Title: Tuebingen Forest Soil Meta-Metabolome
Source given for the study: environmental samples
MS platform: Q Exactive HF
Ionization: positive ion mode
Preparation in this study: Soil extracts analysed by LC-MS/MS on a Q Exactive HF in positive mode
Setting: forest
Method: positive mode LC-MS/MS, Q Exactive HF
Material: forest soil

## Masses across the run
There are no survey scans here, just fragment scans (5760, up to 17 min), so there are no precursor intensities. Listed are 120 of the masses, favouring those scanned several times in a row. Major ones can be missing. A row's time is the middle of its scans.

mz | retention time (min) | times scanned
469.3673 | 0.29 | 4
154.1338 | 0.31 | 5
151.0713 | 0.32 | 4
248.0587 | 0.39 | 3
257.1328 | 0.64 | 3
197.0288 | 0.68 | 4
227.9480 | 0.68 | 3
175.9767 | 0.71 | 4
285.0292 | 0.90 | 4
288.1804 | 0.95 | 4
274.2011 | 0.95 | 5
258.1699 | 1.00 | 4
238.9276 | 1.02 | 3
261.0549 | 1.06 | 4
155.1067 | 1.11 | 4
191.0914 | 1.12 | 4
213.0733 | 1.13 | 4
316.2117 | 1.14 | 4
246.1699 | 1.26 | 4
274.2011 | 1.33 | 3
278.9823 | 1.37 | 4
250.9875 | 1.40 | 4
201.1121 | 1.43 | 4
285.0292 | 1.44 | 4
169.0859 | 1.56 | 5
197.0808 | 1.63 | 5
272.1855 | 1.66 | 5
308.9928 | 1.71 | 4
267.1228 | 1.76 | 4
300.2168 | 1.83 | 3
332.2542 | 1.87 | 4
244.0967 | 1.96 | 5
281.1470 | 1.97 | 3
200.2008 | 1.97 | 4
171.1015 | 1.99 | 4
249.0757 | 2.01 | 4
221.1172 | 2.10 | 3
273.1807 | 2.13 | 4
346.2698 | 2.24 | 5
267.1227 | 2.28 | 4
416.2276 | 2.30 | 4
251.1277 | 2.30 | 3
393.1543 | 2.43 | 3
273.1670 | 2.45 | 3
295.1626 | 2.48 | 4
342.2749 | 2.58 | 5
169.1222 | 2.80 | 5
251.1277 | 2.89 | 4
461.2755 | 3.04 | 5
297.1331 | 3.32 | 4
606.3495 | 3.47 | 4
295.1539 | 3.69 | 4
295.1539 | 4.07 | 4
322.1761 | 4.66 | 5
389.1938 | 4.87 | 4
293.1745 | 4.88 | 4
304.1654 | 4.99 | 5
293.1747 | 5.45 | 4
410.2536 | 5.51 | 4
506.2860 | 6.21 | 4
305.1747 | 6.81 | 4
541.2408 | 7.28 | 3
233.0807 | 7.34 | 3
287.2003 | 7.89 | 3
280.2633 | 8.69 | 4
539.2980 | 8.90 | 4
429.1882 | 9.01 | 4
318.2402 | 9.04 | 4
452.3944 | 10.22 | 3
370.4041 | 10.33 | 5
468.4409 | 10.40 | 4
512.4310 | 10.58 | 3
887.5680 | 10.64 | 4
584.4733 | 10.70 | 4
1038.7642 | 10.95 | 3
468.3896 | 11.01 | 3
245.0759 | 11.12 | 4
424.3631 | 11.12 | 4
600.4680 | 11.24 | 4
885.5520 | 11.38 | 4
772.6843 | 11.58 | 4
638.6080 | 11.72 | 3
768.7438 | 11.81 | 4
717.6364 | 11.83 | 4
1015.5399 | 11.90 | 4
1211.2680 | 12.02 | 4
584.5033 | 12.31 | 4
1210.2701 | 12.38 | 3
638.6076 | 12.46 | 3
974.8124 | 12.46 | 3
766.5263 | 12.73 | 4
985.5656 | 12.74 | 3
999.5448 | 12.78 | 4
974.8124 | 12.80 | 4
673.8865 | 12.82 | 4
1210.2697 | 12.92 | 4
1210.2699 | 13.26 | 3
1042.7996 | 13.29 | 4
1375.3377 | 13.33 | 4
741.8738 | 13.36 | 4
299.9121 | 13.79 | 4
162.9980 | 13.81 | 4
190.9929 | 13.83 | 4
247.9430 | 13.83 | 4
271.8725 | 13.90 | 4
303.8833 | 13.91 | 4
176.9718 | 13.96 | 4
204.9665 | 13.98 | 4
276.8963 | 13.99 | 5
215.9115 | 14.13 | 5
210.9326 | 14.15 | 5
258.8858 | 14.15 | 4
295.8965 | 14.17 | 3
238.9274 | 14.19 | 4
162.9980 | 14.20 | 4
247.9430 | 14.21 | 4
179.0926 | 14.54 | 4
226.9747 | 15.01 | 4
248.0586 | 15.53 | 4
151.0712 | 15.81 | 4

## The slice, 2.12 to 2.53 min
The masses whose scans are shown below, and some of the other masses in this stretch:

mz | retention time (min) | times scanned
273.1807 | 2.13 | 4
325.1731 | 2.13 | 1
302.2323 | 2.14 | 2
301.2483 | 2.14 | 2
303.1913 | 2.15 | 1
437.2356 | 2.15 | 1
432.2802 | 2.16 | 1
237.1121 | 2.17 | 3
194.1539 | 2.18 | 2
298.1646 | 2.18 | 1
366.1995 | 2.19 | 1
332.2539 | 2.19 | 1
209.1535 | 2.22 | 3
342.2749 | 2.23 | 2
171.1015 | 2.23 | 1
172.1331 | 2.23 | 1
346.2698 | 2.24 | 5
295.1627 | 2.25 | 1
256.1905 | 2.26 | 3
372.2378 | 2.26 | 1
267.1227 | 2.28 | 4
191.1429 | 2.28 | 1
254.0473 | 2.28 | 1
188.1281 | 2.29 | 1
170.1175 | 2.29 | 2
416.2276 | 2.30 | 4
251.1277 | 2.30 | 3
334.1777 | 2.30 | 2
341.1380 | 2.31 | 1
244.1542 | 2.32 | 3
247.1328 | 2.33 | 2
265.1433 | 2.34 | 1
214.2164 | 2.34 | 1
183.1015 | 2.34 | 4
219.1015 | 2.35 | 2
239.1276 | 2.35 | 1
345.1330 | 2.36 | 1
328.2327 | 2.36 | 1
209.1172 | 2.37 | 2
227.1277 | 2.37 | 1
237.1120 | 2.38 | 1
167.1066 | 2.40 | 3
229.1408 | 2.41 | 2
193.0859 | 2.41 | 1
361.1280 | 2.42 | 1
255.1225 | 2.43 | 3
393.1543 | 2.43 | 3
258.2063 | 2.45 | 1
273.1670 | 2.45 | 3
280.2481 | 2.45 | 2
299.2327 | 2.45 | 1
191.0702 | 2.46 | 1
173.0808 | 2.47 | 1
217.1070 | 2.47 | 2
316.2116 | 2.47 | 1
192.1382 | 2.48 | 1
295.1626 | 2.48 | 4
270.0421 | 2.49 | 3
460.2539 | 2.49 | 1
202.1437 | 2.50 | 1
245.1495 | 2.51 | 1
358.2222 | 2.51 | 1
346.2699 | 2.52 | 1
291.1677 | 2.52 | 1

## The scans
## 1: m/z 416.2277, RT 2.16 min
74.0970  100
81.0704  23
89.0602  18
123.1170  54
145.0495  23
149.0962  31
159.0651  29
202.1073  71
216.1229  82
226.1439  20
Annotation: C20H34NO8+; most likely C20H33NO8 as [M+H]+. No structure assigned. Estimated probability 0.91.
Assigned peaks:
- 74.0970 C4H12N+
- 81.0704 C6H9+
- 89.0602 C4H9O2+
- 123.1170 C9H15+
- 145.0495 C6H9O4+
- 159.0651 C7H11O4+
- 202.1073 C9H16NO4+
- 216.1229 C10H18NO4+
- 226.1439 C12H20NO3+ (C8H14O5 lost)

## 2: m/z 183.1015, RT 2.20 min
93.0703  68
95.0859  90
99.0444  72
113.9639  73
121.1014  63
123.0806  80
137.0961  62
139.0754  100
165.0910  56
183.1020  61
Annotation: C10H15O3+; most likely C10H14O3 as [M+H]+. No structure assigned. Estimated probability 0.78.
Assigned peaks:
- 93.0703 C7H9+ (C3H6O3 lost)
- 95.0859 C7H11+ (C3H4O3 lost)
- 99.0444 C5H7O2+ (C5H8O lost)
- 137.0961 C9H13O+ (CH2O2 lost)
- 139.0754 C8H11O2+ (C2H4O lost)
- 165.0910 C10H13O2+ (H2O lost)
- 183.1020 C10H15O3+ precursor

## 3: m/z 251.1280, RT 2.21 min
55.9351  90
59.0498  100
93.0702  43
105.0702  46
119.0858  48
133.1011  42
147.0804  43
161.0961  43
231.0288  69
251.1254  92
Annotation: Losses from the precursor: C5H8O4 to 119.0858, C6H10O4 to 105.0702. Small ions: 161.0961 C11H13O+, 119.0858 C9H11+, 105.0702 C8H9+, 93.0702 C7H9+, 59.0498 C3H7O+.

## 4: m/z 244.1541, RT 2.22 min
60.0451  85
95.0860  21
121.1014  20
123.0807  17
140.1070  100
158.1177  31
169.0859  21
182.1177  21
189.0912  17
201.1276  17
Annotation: Ion formula C12H22NO4+; adduct and structure open. Estimated probability 1.00.
Assigned peaks:
- 60.0451 C2H6NO+ (C10H16O3 lost)
- 95.0860 C7H11+ (C5H11NO4 lost)
- 140.1070 C8H14NO+ (C4H8O3 lost)
- 158.1177 C8H16NO2+ (C4H6O2 lost)
- 169.0859 C9H13O3+ (C3H9NO lost)
- 182.1177 C10H16NO2+ (C2H6O2 lost)

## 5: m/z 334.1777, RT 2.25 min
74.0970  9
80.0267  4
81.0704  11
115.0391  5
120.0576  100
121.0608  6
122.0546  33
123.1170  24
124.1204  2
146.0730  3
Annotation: C16H29ClNO4+; most likely C16H28ClNO4 as [M+H]+. No structure assigned. This scan alone may not settle the call. Estimated probability 0.71.
Assigned peaks:
- 74.0970 C4H12N+
- 81.0704 C6H9+
- 115.0391 C5H7O3+
- 120.0576 C5H11ClN+
- 123.1170 C9H15+

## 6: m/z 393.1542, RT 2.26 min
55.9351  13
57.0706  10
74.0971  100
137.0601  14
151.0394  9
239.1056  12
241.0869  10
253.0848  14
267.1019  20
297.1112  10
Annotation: C20H25O8+; most likely C20H24O8 as [M+H]+. No structure assigned. Much of the strong signal is not assigned to this ion.

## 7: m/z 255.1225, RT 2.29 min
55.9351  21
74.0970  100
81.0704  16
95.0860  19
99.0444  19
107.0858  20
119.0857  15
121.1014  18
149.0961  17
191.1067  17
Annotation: C13H19O5+; most likely C13H18O5 as [M+H]+. No structure assigned. Estimated probability 0.93.
Assigned peaks:
- 81.0704 C6H9+ (C7H10O5 lost)
- 95.0860 C7H11+ (C6H8O5 lost)
- 99.0444 C5H7O2+ (C8H12O3 lost)
- 107.0858 C8H11+ (C5H8O5 lost)
- 119.0857 C9H11+ (C4H8O5 lost)
- 191.1067 C12H15O2+ (CH2O2 + H2O lost)

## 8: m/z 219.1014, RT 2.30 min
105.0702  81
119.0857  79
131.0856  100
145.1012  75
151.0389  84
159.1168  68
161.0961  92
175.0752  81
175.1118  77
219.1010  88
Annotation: Ion formula C13H15O3+; adduct and structure open. Estimated probability 0.99.
Assigned peaks:
- 105.0702 C8H9+ (C5H6O3 lost)
- 119.0857 C9H11+ (C4H4O3 lost)
- 151.0389 C8H7O3+ (C5H8 lost)
- 161.0961 C11H13O+ (C2H2O2 lost)
- 175.0752 C11H11O2+ (C2H4O lost)
- 175.1118 C12H15O+ (CO2 lost)
- 219.1010 C13H15O3+ precursor

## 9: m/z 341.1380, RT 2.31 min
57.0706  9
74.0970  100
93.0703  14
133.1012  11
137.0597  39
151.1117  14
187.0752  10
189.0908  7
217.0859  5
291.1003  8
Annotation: Ion formula C20H21O5+; adduct and structure open. Much of the strong signal is not assigned to this ion.

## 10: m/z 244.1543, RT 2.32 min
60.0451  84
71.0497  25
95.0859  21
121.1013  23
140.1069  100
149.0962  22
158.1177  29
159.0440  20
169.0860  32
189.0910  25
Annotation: Ion formula C12H22NO4+; adduct and structure open. Estimated probability 1.00.
Assigned peaks:
- 60.0451 C2H6NO+ (C10H16O3 lost)
- 71.0497 C4H7O+ (C8H15NO3 lost)
- 95.0859 C7H11+ (C5H11NO4 lost)
- 140.1069 C8H14NO+ (C4H8O3 lost)
- 158.1177 C8H16NO2+ (C4H6O2 lost)
- 169.0860 C9H13O3+ (C3H9NO lost)

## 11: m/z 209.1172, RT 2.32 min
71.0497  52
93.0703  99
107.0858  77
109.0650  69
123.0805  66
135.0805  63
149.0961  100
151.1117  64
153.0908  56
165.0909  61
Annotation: Ion formula C12H17O3+; adduct and structure open. Estimated probability 1.00.
Assigned peaks:
- 71.0497 C4H7O+ (C8H10O2 lost)
- 93.0703 C7H9+ (C5H8O3 lost)
- 107.0858 C8H11+ (C4H6O3 lost)
- 109.0650 C7H9O+ (C5H8O2 lost)
- 151.1117 C10H15O+ (C2H2O2 lost)
- 153.0908 C9H13O2+ (C3H4O lost)
- 165.0909 C10H13O2+ (C2H4O lost)

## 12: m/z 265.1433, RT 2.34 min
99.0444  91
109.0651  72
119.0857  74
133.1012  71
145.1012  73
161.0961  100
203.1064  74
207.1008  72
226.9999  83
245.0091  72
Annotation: C15H21O4+; most likely C15H20O4 as [M+H]+. No structure assigned. Estimated probability 0.84.
Ranked candidates for C15H22O5 [M+H-H2O]+:
- artemisinin, CC1CCC2C(C)C(=O)OC3OC4(C)CCC1C32OO4 (15%)
- something else (85%)
Assigned peaks:
- 99.0444 C5H7O2+ (C10H14O2 lost)
- 109.0651 C7H9O+ (C8H12O3 lost)
- 119.0857 C9H11+ (C6H10O4 lost)
- 161.0961 C11H13O+ (C4H8O3 lost)
- 203.1064 C13H15O2+ (C2H6O2 lost)

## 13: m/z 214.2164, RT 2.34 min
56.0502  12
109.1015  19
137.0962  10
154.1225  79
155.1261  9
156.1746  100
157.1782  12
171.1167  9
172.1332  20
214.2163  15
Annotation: Ion formula probably C13H28NO+. Estimated probability 0.82.
Assigned peaks:
- 56.0502 C3H6N+ (C10H22O lost)
- 109.1015 C8H13+
- 156.1746 C10H22N+ (C3H6O lost)
- 214.2163 C13H28NO+ precursor

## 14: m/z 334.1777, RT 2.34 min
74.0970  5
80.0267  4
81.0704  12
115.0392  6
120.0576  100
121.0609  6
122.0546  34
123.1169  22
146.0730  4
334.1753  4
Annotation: C16H29ClNO4+; most likely C16H28ClNO4 as [M+H]+. No structure assigned. This scan alone may not settle the call. Estimated probability 0.71.
Ranked candidates for C16H28ClNO4 [M+H]+:
- CC1(C)CC(OC(=O)CCCC(=O)O)CC(C)(C)N1CCCl (in silico) (10%)
- something else (90%)
Assigned peaks:
- 74.0970 C4H12N+
- 81.0704 C6H9+
- 115.0392 C5H7O3+
- 120.0576 C5H11ClN+
- 123.1169 C9H15+
- 334.1753 C16H29ClNO4+ precursor

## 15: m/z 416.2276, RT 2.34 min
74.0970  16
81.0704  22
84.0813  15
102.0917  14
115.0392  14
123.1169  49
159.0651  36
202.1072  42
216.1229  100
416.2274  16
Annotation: C20H34NO8+; most likely C20H33NO8 as [M+H]+. No structure assigned. Estimated probability 0.95.
Assigned peaks:
- 74.0970 C4H12N+
- 81.0704 C6H9+
- 84.0813 C5H10N+
- 102.0917 C5H12NO+
- 115.0392 C5H7O3+
- 123.1169 C9H15+
- 159.0651 C7H11O4+
- 202.1072 C9H16NO4+
- 216.1229 C10H18NO4+
- 416.2274 C20H34NO8+ precursor

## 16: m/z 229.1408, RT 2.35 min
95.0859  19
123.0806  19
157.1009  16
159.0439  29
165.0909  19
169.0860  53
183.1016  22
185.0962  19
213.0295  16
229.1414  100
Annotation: Ion formula probably C10H22NaO4+. This ion alone may not settle the call. Much of the strong signal is not assigned to this ion.

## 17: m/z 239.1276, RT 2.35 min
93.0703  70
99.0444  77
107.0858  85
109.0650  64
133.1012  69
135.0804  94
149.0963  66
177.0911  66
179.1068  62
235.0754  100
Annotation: Ion formula C13H19O4+; adduct and structure open. Estimated probability 1.00.
Assigned peaks:
- 93.0703 C7H9+ (C6H10O4 lost)
- 99.0444 C5H7O2+ (C8H12O2 lost)
- 107.0858 C8H11+ (C5H8O4 lost)
- 109.0650 C7H9O+ (C6H10O3 lost)
- 177.0911 C11H13O2+ (C2H6O2 lost)
- 179.1068 C11H15O2+ (C2H4O2 lost)

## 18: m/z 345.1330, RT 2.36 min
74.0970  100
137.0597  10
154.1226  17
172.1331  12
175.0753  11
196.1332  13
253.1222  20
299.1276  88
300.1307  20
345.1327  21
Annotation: C19H21O6+; most likely C19H20O6 as [M+H]+. No structure assigned. Much of the strong signal is not assigned to this ion.

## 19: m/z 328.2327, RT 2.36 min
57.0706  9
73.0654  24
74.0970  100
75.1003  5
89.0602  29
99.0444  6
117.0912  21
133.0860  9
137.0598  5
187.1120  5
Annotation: Ion formula C14H34NO7+; adduct and structure open. Estimated probability 0.99. Class: Organooxygen compounds.
Assigned peaks:
- 57.0706 C4H9+
- 73.0654 C4H9O+
- 89.0602 C4H9O2+
- 99.0444 C5H7O2+
- 117.0912 C6H13O2+
- 137.0598 C8H9O2+

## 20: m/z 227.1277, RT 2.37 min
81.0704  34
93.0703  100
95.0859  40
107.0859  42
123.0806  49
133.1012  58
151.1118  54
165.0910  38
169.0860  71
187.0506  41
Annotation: C12H19O4+; most likely C12H18O4 as [M+H]+. No structure assigned. Estimated probability 0.95.
Assigned peaks:
- 81.0704 C6H9+ (C6H10O4 lost)
- 93.0703 C7H9+ (C5H10O4 lost)
- 95.0859 C7H11+ (C5H8O4 lost)
- 107.0859 C8H11+ (C4H8O4 lost)
- 151.1118 C10H15O+ (C2H4O3 lost)
- 165.0910 C10H13O2+ (C2H6O2 lost)
- 169.0860 C9H13O3+ (C3H6O lost)

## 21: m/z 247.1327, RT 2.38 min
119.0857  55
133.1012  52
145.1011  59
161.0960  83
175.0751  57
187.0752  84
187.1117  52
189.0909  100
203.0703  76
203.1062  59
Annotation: Ion formula C15H19O3+; adduct and structure open. Estimated probability 1.00.
Assigned peaks:
- 119.0857 C9H11+ (C6H8O3 lost)
- 161.0960 C11H13O+ (C4H6O2 lost)
- 175.0751 C11H11O2+ (C4H8O lost)
- 187.0752 C12H11O2+ (C3H8O lost)
- 187.1117 C13H15O+ (C2H4O2 lost)
- 189.0909 C12H13O2+ (C3H6O lost)
- 203.0703 C12H11O3+ (C3H8 lost)
- 203.1062 C13H15O2+ (C2H4O lost)

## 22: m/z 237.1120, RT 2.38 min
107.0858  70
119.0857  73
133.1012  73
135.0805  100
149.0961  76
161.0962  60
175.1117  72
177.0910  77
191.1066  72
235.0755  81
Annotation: Ion formula C13H17O4+; adduct and structure open. Estimated probability 0.97.
Assigned peaks:
- 107.0858 C8H11+ (C5H6O4 lost)
- 119.0857 C9H11+ (C4H6O4 lost)
- 161.0962 C11H13O+ (C2H4O3 lost)
- 175.1117 C12H15O+ (CH2O3 lost)
- 177.0910 C11H13O2+ (C2H4O2 lost)
- 191.1066 C12H15O2+ (CH2O2 lost)

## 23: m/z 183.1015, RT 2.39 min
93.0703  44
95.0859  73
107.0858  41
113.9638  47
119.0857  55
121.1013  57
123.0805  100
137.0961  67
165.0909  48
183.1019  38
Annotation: Ion formula C10H15O3+; adduct and structure open. Estimated probability 1.00.
Assigned peaks:
- 93.0703 C7H9+ (C3H6O3 lost)
- 95.0859 C7H11+ (C3H4O3 lost)
- 107.0858 C8H11+ (C2H4O3 lost)
- 119.0857 C9H11+ (CH2O2 + H2O lost)
- 137.0961 C9H13O+ (CH2O2 lost)
- 165.0909 C10H13O2+ (H2O lost)
- 183.1019 C10H15O3+ precursor

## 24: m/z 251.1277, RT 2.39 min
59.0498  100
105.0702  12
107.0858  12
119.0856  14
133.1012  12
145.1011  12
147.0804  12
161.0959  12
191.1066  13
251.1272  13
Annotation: Ion formula C14H19O4+; adduct and structure open. This scan alone may not settle the call. Estimated probability 0.98.
Assigned peaks:
- 59.0498 C3H7O+ (C11H12O3 lost)
- 105.0702 C8H9+ (C6H10O4 lost)
- 107.0858 C8H11+ (C6H8O4 lost)
- 119.0856 C9H11+ (C5H8O4 lost)
- 161.0959 C11H13O+ (C3H6O3 lost)
- 191.1066 C12H15O2+ (C2H4O2 lost)
- 251.1272 C14H19O4+ precursor

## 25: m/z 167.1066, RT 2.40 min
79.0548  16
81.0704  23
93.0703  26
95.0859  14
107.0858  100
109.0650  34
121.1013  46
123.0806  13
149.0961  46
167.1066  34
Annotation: Ion formula C10H15O2+; adduct and structure open. Estimated probability 1.00.
Assigned peaks:
- 79.0548 C6H7+ (C4H8O2 lost)
- 81.0704 C6H9+ (C4H6O2 lost)
- 93.0703 C7H9+ (C3H6O2 lost)
- 95.0859 C7H11+ (C3H4O2 lost)
- 107.0858 C8H11+ (C2H4O2 lost)
- 109.0650 C7H9O+ (C3H6O lost)
- 167.1066 C10H15O2+ precursor

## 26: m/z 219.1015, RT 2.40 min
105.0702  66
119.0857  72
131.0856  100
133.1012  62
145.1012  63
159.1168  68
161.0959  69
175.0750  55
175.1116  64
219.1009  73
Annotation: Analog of Eremofortin B (CC(C)=C1CC2(C)C(=CC1=O)C1OC1C(O)C2C); mass difference -30.0470, -C2H6. Formula C13H14O3, [M+H]+. The formula is firmer than the structure.
Assigned peaks:
- 105.0702 C8H9+ (C5H6O3 lost)
- 119.0857 C9H11+ (C4H4O3 lost)
- 161.0959 C11H13O+ (C2H2O2 lost)
- 175.1116 C12H15O+ (CO2 lost)
- 219.1009 C13H15O3+ precursor

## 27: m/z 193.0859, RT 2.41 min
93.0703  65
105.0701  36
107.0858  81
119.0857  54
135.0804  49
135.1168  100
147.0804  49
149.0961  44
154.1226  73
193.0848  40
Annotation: Ion formula C11H13O3+; adduct and structure open. Estimated probability 1.00.
Assigned peaks:
- 93.0703 C7H9+ (C4H4O3 lost)
- 105.0701 C8H9+ (C3H4O3 lost)
- 107.0858 C8H11+ (C3H2O3 lost)
- 119.0857 C9H11+ (C2H2O3 lost)
- 193.0848 C11H13O3+ precursor

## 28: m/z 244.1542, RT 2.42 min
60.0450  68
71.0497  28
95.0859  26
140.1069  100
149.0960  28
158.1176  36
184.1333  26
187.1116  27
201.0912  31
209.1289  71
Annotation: Ion formula C12H22NO4+; adduct and structure open. Estimated probability 1.00.
Assigned peaks:
- 60.0450 C2H6NO+ (C10H16O3 lost)
- 71.0497 C4H7O+ (C8H15NO3 lost)
- 95.0859 C7H11+ (C5H11NO4 lost)
- 140.1069 C8H14NO+ (C4H8O3 lost)
- 158.1176 C8H16NO2+ (C4H6O2 lost)
- 184.1333 C10H18NO2+ (C2H4O2 lost)

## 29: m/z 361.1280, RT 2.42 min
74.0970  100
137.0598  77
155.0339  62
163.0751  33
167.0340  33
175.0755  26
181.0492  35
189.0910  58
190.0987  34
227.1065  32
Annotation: C19H21O7+; most likely C19H20O7 as [M+H]+. No structure assigned. Estimated probability 0.83.
Assigned peaks:
- 137.0598 C8H9O2+
- 155.0339 C7H7O4+
- 163.0751 C10H11O2+ (C9H10O5 lost)
- 167.0340 C8H7O4+ (C11H14O3 lost)
- 175.0755 C11H11O2+ (C8H10O5 lost)
- 181.0492 C9H9O4+ (C10H12O3 lost)
- 189.0910 C12H13O2+ (C7H8O5 lost)
- 190.0987 C12H14O2+•
- 227.1065 C15H15O2+ (C4H6O5 lost)

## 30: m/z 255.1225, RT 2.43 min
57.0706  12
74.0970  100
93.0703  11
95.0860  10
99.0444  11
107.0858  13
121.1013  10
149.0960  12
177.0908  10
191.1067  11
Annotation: C13H19O5+; most likely C13H18O5 as [M+H]+. No structure assigned. Much of the strong signal is not assigned to this ion.

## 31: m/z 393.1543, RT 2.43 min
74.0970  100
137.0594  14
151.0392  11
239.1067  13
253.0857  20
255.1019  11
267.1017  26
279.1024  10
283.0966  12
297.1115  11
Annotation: C20H25O8+; most likely C20H24O8 as [M+H]+. No structure assigned.

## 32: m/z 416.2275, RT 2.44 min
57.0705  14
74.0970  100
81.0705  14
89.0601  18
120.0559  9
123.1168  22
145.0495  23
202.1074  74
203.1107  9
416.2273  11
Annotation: Ion formula probably C20H34NO8+. Estimated probability 0.51.
Assigned peaks:
- 57.0705 C4H9+
- 74.0970 C4H12N+
- 81.0705 C6H9+
- 89.0601 C4H9O2+
- 123.1168 C9H15+
- 145.0495 C6H9O4+
- 202.1074 C9H16NO4+
- 416.2273 C20H34NO8+ precursor

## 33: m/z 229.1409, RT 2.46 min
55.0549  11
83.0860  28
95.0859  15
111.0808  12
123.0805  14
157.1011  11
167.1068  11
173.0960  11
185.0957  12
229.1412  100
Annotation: Ion formula probably C10H22NaO4+. This ion alone may not settle the call. Estimated probability 0.76.
Assigned peaks:
- 55.0549 C4H7+
- 83.0860 C6H11+
- 95.0859 C7H11+
- 111.0808 C7H11O+
- 229.1412 C10H22NaO4+ precursor

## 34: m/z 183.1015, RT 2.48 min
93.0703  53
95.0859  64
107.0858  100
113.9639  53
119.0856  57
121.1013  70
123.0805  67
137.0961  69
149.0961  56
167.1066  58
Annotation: Ion formula C10H15O3+; adduct and structure open. This scan alone may not settle the call. Estimated probability 0.96.
Assigned peaks:
- 93.0703 C7H9+ (C3H6O3 lost)
- 95.0859 C7H11+ (C3H4O3 lost)
- 107.0858 C8H11+ (C2H4O3 lost)
- 119.0856 C9H11+ (CH2O2 + H2O lost)
- 137.0961 C9H13O+ (CH2O2 lost)

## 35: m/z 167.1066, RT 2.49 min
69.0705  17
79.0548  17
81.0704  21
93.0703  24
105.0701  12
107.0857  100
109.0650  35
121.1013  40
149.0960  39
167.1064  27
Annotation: Ion formula C10H15O2+; adduct and structure open. Estimated probability 1.00.
Assigned peaks:
- 69.0705 C5H9+ (C5H6O2 lost)
- 79.0548 C6H7+ (C4H8O2 lost)
- 81.0704 C6H9+ (C4H6O2 lost)
- 93.0703 C7H9+ (C3H6O2 lost)
- 105.0701 C8H9+ (C2H6O2 lost)
- 107.0857 C8H11+ (C2H4O2 lost)
- 109.0650 C7H9O+ (C3H6O lost)
- 167.1064 C10H15O2+ precursor

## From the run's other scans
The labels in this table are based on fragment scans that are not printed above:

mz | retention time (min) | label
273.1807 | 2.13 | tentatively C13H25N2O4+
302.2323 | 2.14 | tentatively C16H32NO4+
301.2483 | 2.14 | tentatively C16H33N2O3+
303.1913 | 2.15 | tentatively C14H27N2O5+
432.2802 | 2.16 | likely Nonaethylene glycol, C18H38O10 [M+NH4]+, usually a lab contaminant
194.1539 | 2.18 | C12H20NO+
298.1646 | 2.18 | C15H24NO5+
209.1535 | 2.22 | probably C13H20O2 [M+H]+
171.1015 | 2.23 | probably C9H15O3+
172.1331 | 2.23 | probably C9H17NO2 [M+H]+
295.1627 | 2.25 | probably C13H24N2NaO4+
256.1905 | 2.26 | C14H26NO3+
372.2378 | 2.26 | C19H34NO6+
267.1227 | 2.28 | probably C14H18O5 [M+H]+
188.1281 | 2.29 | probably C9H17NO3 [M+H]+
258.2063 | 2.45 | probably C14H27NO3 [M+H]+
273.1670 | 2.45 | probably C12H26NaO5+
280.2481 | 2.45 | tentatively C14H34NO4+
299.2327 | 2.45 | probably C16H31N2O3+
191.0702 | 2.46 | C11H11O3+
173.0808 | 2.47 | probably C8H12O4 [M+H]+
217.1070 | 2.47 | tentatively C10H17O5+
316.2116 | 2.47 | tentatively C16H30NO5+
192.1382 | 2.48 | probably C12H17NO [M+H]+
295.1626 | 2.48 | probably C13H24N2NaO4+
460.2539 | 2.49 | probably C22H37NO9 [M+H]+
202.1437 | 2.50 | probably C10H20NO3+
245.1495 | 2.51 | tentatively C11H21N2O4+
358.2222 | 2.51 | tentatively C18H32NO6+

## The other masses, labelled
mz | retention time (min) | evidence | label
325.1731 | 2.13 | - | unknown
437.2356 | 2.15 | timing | probably [M+Na]+ of the molecule that gives 432.2802 (likely Nonaethylene glycol), usually a lab contaminant
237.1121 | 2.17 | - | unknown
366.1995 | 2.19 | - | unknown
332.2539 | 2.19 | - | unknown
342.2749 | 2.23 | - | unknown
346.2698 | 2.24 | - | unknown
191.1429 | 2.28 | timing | probably [M+H-H2O]+ of the molecule that gives 209.1535 (C13H20O2)
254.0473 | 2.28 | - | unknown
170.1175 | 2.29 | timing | probably [M+H-H2O]+ of the molecule that gives 188.1281 (C9H17NO3)
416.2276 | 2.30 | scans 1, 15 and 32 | probably C20H33NO8 [M+H]+
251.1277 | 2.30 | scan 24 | probably C14H19O4+
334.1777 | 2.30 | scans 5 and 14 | probably C16H28ClNO4 [M+H]+
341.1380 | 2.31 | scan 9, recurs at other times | probably C20H21O5+ (the spectrum may be mixed) (perhaps background, or a peak's tail)
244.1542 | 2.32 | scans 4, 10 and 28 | C12H22NO4+
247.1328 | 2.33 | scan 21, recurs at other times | C15H19O3+ (perhaps background, or a peak's tail)
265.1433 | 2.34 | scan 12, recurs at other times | probably C15H20O4 [M+H]+ (perhaps background, or a peak's tail)
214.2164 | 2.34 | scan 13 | tentatively C13H28NO+
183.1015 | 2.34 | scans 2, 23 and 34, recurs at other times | probably C10H14O3 [M+H]+ (perhaps background, or a peak's tail)
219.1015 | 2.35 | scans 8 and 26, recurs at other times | probably C13H14O3 [M+H]+ (perhaps background, or a peak's tail)
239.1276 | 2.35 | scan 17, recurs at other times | C13H19O4+ (perhaps background, or a peak's tail)
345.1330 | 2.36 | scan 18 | probably C19H20O6 [M+H]+ (the spectrum may be mixed)
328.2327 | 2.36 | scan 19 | C14H34NO7+
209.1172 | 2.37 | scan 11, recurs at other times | C12H17O3+ (perhaps background, or a peak's tail)
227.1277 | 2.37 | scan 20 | probably C12H18O4 [M+H]+
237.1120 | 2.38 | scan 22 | C13H17O4+
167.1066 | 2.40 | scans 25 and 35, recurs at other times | C10H15O2+ (perhaps background, or a peak's tail)
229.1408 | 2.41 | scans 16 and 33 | tentatively C10H22NaO4+ (the spectrum may be mixed)
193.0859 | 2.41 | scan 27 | C11H13O3+
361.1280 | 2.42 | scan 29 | probably C19H20O7 [M+H]+
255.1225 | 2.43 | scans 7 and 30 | probably C13H18O5 [M+H]+
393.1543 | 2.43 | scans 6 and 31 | probably C20H24O8 [M+H]+ (the spectrum may be mixed)
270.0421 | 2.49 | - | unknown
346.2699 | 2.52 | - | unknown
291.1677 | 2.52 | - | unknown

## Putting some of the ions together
- At 2.16 min, 2 masses probably come from one molecule, likely Nonaethylene glycol (C18H38O10), usually a lab contaminant: 432.2802 [M+NH4]+ and 437.2356 [M+Na]+.
- At 2.22 min, 2 masses probably come from one molecule, C13H20O2: 209.1535 [M+H]+ and 191.1429 [M+H-H2O]+.
- At 2.29 min, 2 masses probably come from one molecule, C9H17NO3: 188.1281 [M+H]+ and 170.1175 [M+H-H2O]+.